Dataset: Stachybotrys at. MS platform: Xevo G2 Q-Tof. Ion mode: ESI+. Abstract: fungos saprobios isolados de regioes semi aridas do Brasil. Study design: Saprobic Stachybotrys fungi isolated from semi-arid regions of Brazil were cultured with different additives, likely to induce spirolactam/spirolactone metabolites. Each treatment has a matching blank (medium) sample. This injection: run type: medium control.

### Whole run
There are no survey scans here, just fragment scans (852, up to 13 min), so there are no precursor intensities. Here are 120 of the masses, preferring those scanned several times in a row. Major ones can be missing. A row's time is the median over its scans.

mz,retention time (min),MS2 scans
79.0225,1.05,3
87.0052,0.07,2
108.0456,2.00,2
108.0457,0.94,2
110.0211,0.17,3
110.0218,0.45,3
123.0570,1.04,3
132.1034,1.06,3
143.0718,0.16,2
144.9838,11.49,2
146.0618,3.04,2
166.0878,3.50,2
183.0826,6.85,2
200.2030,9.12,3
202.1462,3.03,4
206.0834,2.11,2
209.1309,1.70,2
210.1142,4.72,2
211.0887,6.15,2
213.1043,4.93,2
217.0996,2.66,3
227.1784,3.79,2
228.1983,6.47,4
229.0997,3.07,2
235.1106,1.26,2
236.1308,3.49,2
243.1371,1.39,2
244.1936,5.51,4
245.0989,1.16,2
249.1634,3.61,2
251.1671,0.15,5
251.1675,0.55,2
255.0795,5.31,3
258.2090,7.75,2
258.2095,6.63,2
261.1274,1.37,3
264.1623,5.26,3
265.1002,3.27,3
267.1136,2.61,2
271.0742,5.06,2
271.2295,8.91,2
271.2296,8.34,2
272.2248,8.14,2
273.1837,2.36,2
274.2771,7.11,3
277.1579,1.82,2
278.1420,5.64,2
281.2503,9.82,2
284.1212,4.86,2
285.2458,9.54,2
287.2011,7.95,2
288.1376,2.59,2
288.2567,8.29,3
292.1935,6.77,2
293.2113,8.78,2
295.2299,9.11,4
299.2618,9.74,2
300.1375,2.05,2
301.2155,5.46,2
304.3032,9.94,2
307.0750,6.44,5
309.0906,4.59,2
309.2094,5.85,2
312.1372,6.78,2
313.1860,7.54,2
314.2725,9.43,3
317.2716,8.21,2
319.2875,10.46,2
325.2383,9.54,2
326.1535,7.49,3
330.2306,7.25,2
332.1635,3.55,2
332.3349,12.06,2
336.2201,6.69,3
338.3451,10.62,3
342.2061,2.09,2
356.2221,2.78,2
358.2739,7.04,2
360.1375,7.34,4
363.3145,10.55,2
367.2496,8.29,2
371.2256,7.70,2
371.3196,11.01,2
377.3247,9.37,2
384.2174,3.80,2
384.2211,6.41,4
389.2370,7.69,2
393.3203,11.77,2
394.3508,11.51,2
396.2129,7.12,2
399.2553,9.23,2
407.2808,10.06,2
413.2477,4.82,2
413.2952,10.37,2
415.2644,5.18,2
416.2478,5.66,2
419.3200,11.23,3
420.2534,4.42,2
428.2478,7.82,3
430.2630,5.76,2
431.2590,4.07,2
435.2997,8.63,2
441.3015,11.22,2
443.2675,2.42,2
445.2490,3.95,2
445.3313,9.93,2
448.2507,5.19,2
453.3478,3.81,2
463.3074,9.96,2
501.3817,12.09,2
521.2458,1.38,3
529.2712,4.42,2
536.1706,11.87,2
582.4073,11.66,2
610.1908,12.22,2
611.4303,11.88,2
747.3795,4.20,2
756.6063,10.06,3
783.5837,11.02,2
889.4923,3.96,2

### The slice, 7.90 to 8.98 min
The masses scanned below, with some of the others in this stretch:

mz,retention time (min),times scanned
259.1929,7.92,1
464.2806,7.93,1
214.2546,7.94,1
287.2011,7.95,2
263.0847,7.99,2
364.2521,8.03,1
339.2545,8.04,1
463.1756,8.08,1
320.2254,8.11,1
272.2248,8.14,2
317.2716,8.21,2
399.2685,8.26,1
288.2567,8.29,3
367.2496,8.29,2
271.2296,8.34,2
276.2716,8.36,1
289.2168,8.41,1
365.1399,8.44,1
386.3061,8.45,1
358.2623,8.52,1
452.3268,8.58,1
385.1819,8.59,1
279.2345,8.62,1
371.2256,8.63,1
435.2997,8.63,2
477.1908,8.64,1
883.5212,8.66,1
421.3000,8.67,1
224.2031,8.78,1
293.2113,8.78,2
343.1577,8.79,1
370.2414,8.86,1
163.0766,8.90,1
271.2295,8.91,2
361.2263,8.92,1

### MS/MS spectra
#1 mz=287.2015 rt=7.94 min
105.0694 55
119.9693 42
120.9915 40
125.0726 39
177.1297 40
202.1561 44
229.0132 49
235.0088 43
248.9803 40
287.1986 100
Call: Ion formula C17H28NaO2+; adduct and structure open. Another ion of the same compound would help confirm this. Much of the strong signal is not assigned to this ion.

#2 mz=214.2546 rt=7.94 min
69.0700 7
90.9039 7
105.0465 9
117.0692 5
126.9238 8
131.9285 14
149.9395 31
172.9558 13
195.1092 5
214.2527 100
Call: Ion formula probably C14H32N+.

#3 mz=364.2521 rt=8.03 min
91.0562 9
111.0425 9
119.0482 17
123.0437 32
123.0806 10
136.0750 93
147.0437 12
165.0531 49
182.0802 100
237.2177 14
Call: Likely N-Dodecanoyl-Tyrosine, CCCCCCCCCCCC(=O)NC(Cc1ccc(O)cc1)C(=O)O or a close isomer (C21H33NO4, [M+H]+). Estimated probability 0.77.
Assigned peaks:
  m/z 182.0802 C9H12NO3+ (C12H22O lost)
  m/z 165.0531 C9H9O3+ (C12H25NO lost)
  m/z 147.0437 C9H7O2+
  m/z 136.0750 C8H10NO+
  m/z 123.0806 C8H11O+
  m/z 123.0437 C7H7O2+
  m/z 119.0482 C8H7O+

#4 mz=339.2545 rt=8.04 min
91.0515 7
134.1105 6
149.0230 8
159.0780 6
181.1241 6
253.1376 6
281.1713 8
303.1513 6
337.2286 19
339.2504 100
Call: Not annotated.

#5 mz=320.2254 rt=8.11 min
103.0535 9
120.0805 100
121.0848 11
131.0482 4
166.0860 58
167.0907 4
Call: [M+H]+ of C19H29NO3, probably Phe-C10:0, CCCCCCCCCC(=O)NC(Cc1ccccc1)C(=O)O. Estimated probability 0.77.
Assigned peaks:
  m/z 166.0860 C9H12NO2+ (C10H18O lost)
  m/z 131.0482 C9H7O+ (C10H23NO2 lost)
  m/z 120.0805 C8H10N+ phenylalanine immonium
  m/z 103.0535 C8H7+
Structure candidates for C19H29NO3 [M+H]+, most likely first:
  Phe-C10:0, CCCCCCCCCC(=O)NC(Cc1ccccc1)C(=O)O: 0.77
  other: 0.23

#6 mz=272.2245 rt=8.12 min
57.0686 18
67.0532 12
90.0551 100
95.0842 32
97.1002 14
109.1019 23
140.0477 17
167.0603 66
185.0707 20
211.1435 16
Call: Ion formula C15H30NO3+; adduct and structure open. Estimated probability 1.00.
Assigned peaks:
  m/z 109.1019 C8H13+ (C7H17NO3 lost)
  m/z 97.1002 C7H13+ (C8H17NO3 lost)
  m/z 95.0842 C7H11+ (C8H19NO3 lost)
  m/z 90.0551 C3H8NO2+ (C12H22O lost)
  m/z 67.0532 C5H7+
  m/z 57.0686 C4H9+
Structure candidates for C15H29NO3 [M+H]+, most likely first:
  2-(dodecanoylamino)propanoic acid, CCCCCCCCCCCC(=O)NC(C)C(=O)O: 0.10
  N-Dodecanoyl-N-methylglycine, CCCCCCCCCCCC(=O)N(C)CC(=O)O: 0.03
  other: 0.87

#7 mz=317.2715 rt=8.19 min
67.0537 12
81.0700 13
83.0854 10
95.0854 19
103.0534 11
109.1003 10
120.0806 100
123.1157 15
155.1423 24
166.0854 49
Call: By mass alone: 120.0806 C8H10N+, 109.1003 C8H13+, 103.0534 C8H7+, 95.0854 C7H11+, 83.0854 C6H11+, 81.0700 C6H9+, 67.0537 C5H7+. Commonly read as 120.0806 (phenylalanine immonium), though other structures fit.

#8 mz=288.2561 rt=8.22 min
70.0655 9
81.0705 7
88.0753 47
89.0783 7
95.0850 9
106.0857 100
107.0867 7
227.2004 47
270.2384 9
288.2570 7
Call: [M+H]+ of C16H33NO3. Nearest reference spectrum Lauryl diethanolamide, CCCCCCCCCCCC(=O)N(CCO)CCO; the fit is partial, so an isomer is as likely. Chain, branch and double-bond positions are not determined.
Assigned peaks:
  m/z 227.2004 C14H27O2+ (C2H7NO lost)
  m/z 106.0857 C4H12NO2+ (C12H22O lost)
  m/z 95.0850 C7H11+
  m/z 88.0753 C4H10NO+
  m/z 81.0705 C6H9+
  m/z 70.0655 C4H8N+

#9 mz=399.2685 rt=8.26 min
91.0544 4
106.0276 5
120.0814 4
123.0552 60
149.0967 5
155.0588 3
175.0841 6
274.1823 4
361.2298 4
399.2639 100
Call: By mass alone: 149.0967 C10H13O+, 120.0814 C8H10N+, 91.0544 C7H7+.

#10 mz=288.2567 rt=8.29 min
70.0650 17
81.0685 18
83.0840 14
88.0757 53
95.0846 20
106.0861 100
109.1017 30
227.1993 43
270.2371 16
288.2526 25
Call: Likely Lauryl diethanolamide, CCCCCCCCCCCC(=O)N(CCO)CCO or a close isomer (C16H33NO3, [M+H]+). Estimated probability 0.78.
Assigned peaks:
  m/z 288.2526 precursor
  m/z 227.1993 C14H27O2+ (C2H7NO lost)
  m/z 109.1017 C8H13+
  m/z 106.0861 C4H12NO2+ (C12H22O lost)
  m/z 95.0846 C7H11+
  m/z 88.0757 C4H10NO+
  m/z 70.0650 C4H8N+

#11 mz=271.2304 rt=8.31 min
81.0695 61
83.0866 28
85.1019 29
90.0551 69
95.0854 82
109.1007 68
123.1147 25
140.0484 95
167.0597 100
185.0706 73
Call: Ion formula probably C16H31O3+. Much of the strong signal is not assigned to this ion.

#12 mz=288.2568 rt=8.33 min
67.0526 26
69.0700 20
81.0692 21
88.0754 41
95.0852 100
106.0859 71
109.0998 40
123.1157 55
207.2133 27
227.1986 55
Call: Ion formula C16H34NO3+; adduct and structure open. Estimated probability 0.99.
Assigned peaks:
  m/z 227.1986 C14H27O2+ (C2H7NO lost)
  m/z 123.1157 C9H15+
  m/z 106.0859 C4H12NO2+ (C12H22O lost)
  m/z 95.0852 C7H11+
  m/z 88.0754 C4H10NO+
  m/z 81.0692 C6H9+
  m/z 69.0700 C5H9+
Structure candidates for C16H33NO3 [M+H]+, most likely first:
  N-[2-(2-hydroxyethoxy)ethyl]dodecanamide, CCCCCCCCCCCC(=O)NCCOCCO: 0.19
  Lauryl diethanolamide, CCCCCCCCCCCC(=O)N(CCO)CCO: 0.04
  other: 0.77

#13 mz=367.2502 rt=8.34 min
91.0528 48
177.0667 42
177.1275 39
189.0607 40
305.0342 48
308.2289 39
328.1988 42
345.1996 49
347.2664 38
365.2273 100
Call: Unknown.

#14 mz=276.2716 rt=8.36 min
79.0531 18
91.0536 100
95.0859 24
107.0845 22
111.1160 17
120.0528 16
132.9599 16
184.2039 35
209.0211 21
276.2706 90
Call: No annotation.

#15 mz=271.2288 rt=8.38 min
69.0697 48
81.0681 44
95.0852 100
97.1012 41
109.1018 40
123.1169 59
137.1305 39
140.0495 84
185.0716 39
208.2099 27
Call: Ion formula probably C16H31O3+. Much of the strong signal is not assigned to this ion.

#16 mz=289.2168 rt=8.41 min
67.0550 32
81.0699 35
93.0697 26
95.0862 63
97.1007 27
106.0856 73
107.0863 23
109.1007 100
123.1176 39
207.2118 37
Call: Ion formula probably C19H29O2+. This scan alone may not settle the call. Estimated probability 0.86.
Assigned peaks:
  m/z 123.1176 C9H15+ (C10H14O2 lost)
  m/z 109.1007 C8H13+ (C11H16O2 lost)
  m/z 97.1007 C7H13+ (C12H16O2 lost)
  m/z 95.0862 C7H11+ (C12H18O2 lost)
  m/z 93.0697 C7H9+ (C12H20O2 lost)
  m/z 81.0699 C6H9+
  m/z 67.0550 C5H7+

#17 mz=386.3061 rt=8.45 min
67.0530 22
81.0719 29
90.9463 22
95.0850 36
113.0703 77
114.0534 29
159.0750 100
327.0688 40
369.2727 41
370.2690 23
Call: Ion C20H40N3O4+, likely [M+H]+ of C20H39N3O4; structure open.

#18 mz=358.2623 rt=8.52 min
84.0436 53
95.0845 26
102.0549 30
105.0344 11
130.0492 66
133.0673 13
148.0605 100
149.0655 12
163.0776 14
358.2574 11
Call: Likely 2-(tetradecanoylamino)pentanedioic acid, CCCCCCCCCCCCCC(=O)NC(CCC(=O)O)C(=O)O or a close isomer (C19H35NO5, [M+H]+). Estimated probability 0.75. Likely class: Carboxylic acids and derivatives.
Assigned peaks:
  m/z 358.2574 precursor
  m/z 148.0605 C5H10NO4+
  m/z 130.0492 C5H8NO3+
  m/z 105.0344 C7H5O+
  m/z 102.0549 C4H8NO2+
  m/z 95.0845 C7H11+
  m/z 84.0436 C4H6NO+
Structure candidates for C19H35NO5 [M+H]+, most likely first:
  2-(tetradecanoylamino)pentanedioic acid, CCCCCCCCCCCCCC(=O)NC(CCC(=O)O)C(=O)O: 0.43
  other: 0.57

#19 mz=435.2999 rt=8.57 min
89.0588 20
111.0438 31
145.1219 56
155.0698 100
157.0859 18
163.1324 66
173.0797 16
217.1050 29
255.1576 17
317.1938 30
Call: Tentatively Bis[2-(2-butoxyethoxy)ethyl] hexandioate, CCCCOCCOCCOC(=O)CCCCC(=O)OCCOCCOCCCC (C22H42O8, [M+H]+). Estimated probability 0.64.
Assigned peaks:
  m/z 317.1938 C16H29O6+ (C6H14O2 lost)
  m/z 173.0797 C8H13O4+
  m/z 163.1324 C8H19O3+
  m/z 157.0859 C8H13O3+
  m/z 155.0698 C8H11O3+
  m/z 145.1219 C8H17O2+
  m/z 111.0438 C6H7O2+
  m/z 89.0588 C4H9O2+
Structure candidates for C22H42O8 [M+H]+, most likely first:
  Bis[2-(2-butoxyethoxy)ethyl] hexandioate, CCCCOCCOCCOC(=O)CCCCC(=O)OCCOCCOCCCC: 0.64
  bis[2-[2-(2-methylpropoxy)ethoxy]ethyl] hexanedioate, CC(C)COCCOCCOC(=O)CCCCC(=O)OCCOCCOCC(C)C: 0.08
  bis[2-(2-butoxyethoxy)ethyl] 2-propylpropanedioate, CCCCOCCOCCOC(=O)C(CCC)C(=O)OCCOCCOCCCC: 0.04
  bis[2-(2-butoxyethoxy)ethyl] 3-methylpentanedioate, CCCCOCCOCCOC(=O)CC(C)CC(=O)OCCOCCOCCCC: 0.03
  other: 0.21

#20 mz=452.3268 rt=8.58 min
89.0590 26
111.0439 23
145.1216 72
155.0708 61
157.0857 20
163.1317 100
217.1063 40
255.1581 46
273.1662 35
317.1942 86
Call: Comes out with scan 19, and together they fit one molecule, C22H42O8, as [M+H]+ there and [M+NH4]+ here. Tentatively Bis[2-(2-butoxyethoxy)ethyl] hexandioate, CCCCOCCOCCOC(=O)CCCCC(=O)OCCOCCOCCCC (C22H42O8, [M+NH4]+). Estimated probability 0.69.
Assigned peaks:
  m/z 217.1063 C10H17O5+
  m/z 163.1317 C8H19O3+
  m/z 157.0857 C8H13O3+
  m/z 155.0708 C8H11O3+
  m/z 145.1216 C8H17O2+
  m/z 111.0439 C6H7O2+
  m/z 89.0590 C4H9O2+
Structure candidates for C22H42O8 [M+NH4]+, most likely first:
  Bis[2-(2-butoxyethoxy)ethyl] hexandioate, CCCCOCCOCCOC(=O)CCCCC(=O)OCCOCCOCCCC: 0.69
  bis[2-[2-(2-methylpropoxy)ethoxy]ethyl] hexanedioate, CC(C)COCCOCCOC(=O)CCCCC(=O)OCCOCCOCC(C)C: 0.07
  bis[2-(2-butoxyethoxy)ethyl] 3-methylpentanedioate, CCCCOCCOCCOC(=O)CC(C)CC(=O)OCCOCCOCCCC: 0.03
  other: 0.21

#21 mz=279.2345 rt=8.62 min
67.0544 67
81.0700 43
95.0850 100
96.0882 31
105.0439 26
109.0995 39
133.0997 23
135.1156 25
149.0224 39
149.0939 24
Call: Ion formula C18H31O2+; adduct and structure open. Much of the strong signal is not assigned to this ion.

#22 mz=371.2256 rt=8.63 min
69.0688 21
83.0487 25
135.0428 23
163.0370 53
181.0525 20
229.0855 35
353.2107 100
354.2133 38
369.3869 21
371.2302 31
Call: Ion formula C23H31O4+; adduct and structure open.

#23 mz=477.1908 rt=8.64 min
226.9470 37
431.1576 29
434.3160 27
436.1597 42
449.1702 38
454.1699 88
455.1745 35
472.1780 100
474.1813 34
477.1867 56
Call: No confident match or formula.

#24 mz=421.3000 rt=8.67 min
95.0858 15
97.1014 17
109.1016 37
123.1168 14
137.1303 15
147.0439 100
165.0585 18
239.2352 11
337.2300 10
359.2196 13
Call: Ion formula probably C25H41O5+. Estimated probability 0.71.
Assigned peaks:
  m/z 359.2196 C22H31O4+
  m/z 239.2352 C16H31O+ (C9H10O4 lost)
  m/z 147.0439 C9H7O2+
  m/z 123.1168 C9H15+
  m/z 109.1016 C8H13+
  m/z 97.1014 C7H13+
  m/z 95.0858 C7H11+
Structure candidates for C25H40O5 [M+H]+, most likely first:
  O=C(C=Cc1ccc(O)cc1)OC(CCCCCCO)CCCCCCCCCO: 0.07
  CCCCCCCCCCCCCCCC(=O)OCC(C(=O)O)c1cccc(O)c1 (in silico): 0.05
  other: 0.88

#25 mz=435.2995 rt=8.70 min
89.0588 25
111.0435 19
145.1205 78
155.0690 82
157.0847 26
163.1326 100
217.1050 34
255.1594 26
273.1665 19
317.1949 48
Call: Tentatively Bis[2-(2-butoxyethoxy)ethyl] hexandioate, CCCCOCCOCCOC(=O)CCCCC(=O)OCCOCCOCCCC (C22H42O8, [M+H]+). Estimated probability 0.64.
Assigned peaks:
  m/z 317.1949 C16H29O6+ (C6H14O2 lost)
  m/z 163.1326 C8H19O3+
  m/z 157.0847 C8H13O3+
  m/z 155.0690 C8H11O3+
  m/z 111.0435 C6H7O2+
  m/z 89.0588 C4H9O2+
Structure candidates for C22H42O8 [M+H]+, most likely first:
  Bis[2-(2-butoxyethoxy)ethyl] hexandioate, CCCCOCCOCCOC(=O)CCCCC(=O)OCCOCCOCCCC: 0.64
  bis[2-[2-(2-methylpropoxy)ethoxy]ethyl] hexanedioate, CC(C)COCCOCCOC(=O)CCCCC(=O)OCCOCCOCC(C)C: 0.08
  bis[2-(2-butoxyethoxy)ethyl] 2-propylpropanedioate, CCCCOCCOCCOC(=O)C(CCC)C(=O)OCCOCCOCCCC: 0.04
  bis[2-(2-butoxyethoxy)ethyl] 3-methylpentanedioate, CCCCOCCOCCOC(=O)CC(C)CC(=O)OCCOCCOCCCC: 0.03
  other: 0.21

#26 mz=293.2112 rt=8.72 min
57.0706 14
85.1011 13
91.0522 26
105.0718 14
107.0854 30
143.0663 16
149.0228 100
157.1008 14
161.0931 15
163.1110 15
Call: By mass alone: 107.0854 C8H11+, 85.1011 C6H13+, 57.0706 C4H9+.

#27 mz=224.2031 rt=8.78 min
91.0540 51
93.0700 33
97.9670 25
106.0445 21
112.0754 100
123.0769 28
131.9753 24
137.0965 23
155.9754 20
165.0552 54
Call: Ion formula probably C14H26NO+. Much of the strong signal is not assigned to this ion.

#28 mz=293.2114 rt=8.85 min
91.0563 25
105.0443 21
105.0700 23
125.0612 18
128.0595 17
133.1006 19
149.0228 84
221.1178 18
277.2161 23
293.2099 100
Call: Ion formula C16H30NaO3+; adduct and structure open. Another ion of the same compound would help confirm this.

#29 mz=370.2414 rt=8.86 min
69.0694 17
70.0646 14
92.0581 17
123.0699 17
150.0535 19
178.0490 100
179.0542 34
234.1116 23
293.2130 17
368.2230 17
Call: Ion formula probably C23H32NO3+. Estimated probability 0.59.
Assigned peaks:
  m/z 293.2130 C21H27N+•
  m/z 234.1116 C13H16NO3+ (C10H16 lost)
  m/z 178.0490 C9H8NO3+ (C14H24 lost)
  m/z 150.0535 C8H8NO2+
  m/z 70.0646 C4H8N+
  m/z 69.0694 C5H9+

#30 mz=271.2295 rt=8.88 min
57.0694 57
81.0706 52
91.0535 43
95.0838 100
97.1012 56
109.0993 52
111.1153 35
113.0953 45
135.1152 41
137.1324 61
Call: Ion C16H31O3+, likely [M+H]+ of C16H30O3; structure open.

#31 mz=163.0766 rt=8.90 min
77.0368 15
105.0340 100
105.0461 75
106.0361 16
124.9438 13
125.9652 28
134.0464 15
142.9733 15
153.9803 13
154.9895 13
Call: Ion C10H11O2+, likely [M+H]+ of C10H10O2; structure open. Much of the strong signal is not assigned to this ion.

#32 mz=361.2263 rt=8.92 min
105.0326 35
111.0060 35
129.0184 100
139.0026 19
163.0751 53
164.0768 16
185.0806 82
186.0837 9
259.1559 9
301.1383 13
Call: [M+H]+ of C18H32O7: Tributyl citrate, CCCCOC(=O)CC(O)(CC(=O)OCCCC)C(=O)OCCCC, or an isomer much like it. Estimated probability 0.95. Likely class: Carboxylic acids and derivatives.
Assigned peaks:
  m/z 185.0806 C9H13O4+ (C9H20O3 lost)
  m/z 163.0751 C10H11O2+
  m/z 129.0184 C5H5O4+
  m/z 105.0326 C7H5O+
Structure candidates for C18H32O7 [M+H]+, most likely first:
  Tributyl citrate, CCCCOC(=O)CC(O)(CC(=O)OCCCC)C(=O)OCCCC: 0.38
  dibutyl 2-(1-butylperoxyethenyl)-2-hydroxybutanedioate, C=C(OOCCCC)C(O)(CC(=O)OCCCC)C(=O)OCCCC: 0.10
  tris(2-methylpropyl) 2-hydroxypropane-1,2,3-tricarboxylate, CC(C)COC(=O)CC(O)(CC(=O)OCC(C)C)C(=O)OCC(C)C: 0.07
  other: 0.45

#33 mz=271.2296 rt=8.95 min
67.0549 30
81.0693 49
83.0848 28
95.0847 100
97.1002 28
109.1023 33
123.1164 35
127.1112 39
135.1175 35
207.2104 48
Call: Ion formula probably C16H31O3+. Estimated probability 0.88.
Assigned peaks:
  m/z 207.2104 C15H27+ (CH2O2 + H2O lost)
  m/z 135.1175 C10H15+
  m/z 127.1112 C8H15O+ (C8H16O2 lost)
  m/z 123.1164 C9H15+ (C7H16O3 lost)
  m/z 97.1002 C7H13+ (C9H18O3 lost)
  m/z 95.0847 C7H11+ (C9H20O3 lost)
  m/z 83.0848 C6H11+ (C10H20O3 lost)
  m/z 81.0693 C6H9+ (C10H22O3 lost)
  m/z 67.0549 C5H7+

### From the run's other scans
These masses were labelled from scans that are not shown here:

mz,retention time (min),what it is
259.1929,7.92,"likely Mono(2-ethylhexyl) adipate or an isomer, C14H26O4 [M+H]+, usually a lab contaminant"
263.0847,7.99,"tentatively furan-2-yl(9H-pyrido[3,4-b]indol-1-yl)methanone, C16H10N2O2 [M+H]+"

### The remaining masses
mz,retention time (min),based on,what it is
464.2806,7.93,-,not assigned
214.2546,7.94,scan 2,tentatively C14H32N+
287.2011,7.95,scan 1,probably C17H28NaO2+ (the spectrum may be mixed)
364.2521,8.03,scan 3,"likely N-Dodecanoyl-Tyrosine or an isomer, C21H33NO4 [M+H]+"
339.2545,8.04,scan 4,not assigned
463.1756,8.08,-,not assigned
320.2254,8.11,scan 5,"likely Phe-C10:0, C19H29NO3 [M+H]+"
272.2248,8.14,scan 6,C15H30NO3+
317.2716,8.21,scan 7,not assigned
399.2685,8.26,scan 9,not assigned
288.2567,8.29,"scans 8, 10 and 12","likely Lauryl diethanolamide or an isomer, C16H33NO3 [M+H]+, usually a lab contaminant"
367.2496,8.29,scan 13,not assigned
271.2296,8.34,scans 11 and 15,tentatively C16H31O3+ (the spectrum may be mixed)
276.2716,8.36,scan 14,not assigned
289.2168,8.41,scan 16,tentatively C19H29O2+
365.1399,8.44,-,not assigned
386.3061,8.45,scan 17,probably C20H39N3O4 [M+H]+
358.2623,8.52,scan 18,"likely 2-(tetradecanoylamino)pentanedioic acid or an isomer, C19H35NO5 [M+H]+"
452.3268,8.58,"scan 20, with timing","probably [M+NH4]+ of the molecule that gives 435.2997 (tentatively Bis[2-(2-butoxyethoxy)ethyl] hexandioate), usually a lab contaminant"
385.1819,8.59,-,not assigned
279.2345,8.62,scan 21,probably C18H31O2+ (the spectrum may be mixed)
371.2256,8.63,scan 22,probably C23H31O4+
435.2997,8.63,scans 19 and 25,"tentatively Bis[2-(2-butoxyethoxy)ethyl] hexandioate, C22H42O8 [M+H]+, usually a lab contaminant"
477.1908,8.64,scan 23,not assigned
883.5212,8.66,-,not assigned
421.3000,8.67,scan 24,tentatively C25H41O5+
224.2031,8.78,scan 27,tentatively C14H26NO+ (the spectrum may be mixed)
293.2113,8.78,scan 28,probably C16H30NaO3+
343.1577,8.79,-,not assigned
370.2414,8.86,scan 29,tentatively C23H32NO3+
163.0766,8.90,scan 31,probably C10H10O2 [M+H]+ (the spectrum may be mixed)
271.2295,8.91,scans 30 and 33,probably C16H30O3 [M+H]+
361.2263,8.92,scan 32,"Tributyl citrate or an isomer, C18H32O7 [M+H]+, usually a lab contaminant"

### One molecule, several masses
- At 8.63 min, 2 masses probably come from one molecule, tentatively Bis[2-(2-butoxyethoxy)ethyl] hexandioate (C22H42O8), usually a lab contaminant: 435.2997 [M+H]+ and 452.3268 [M+NH4]+.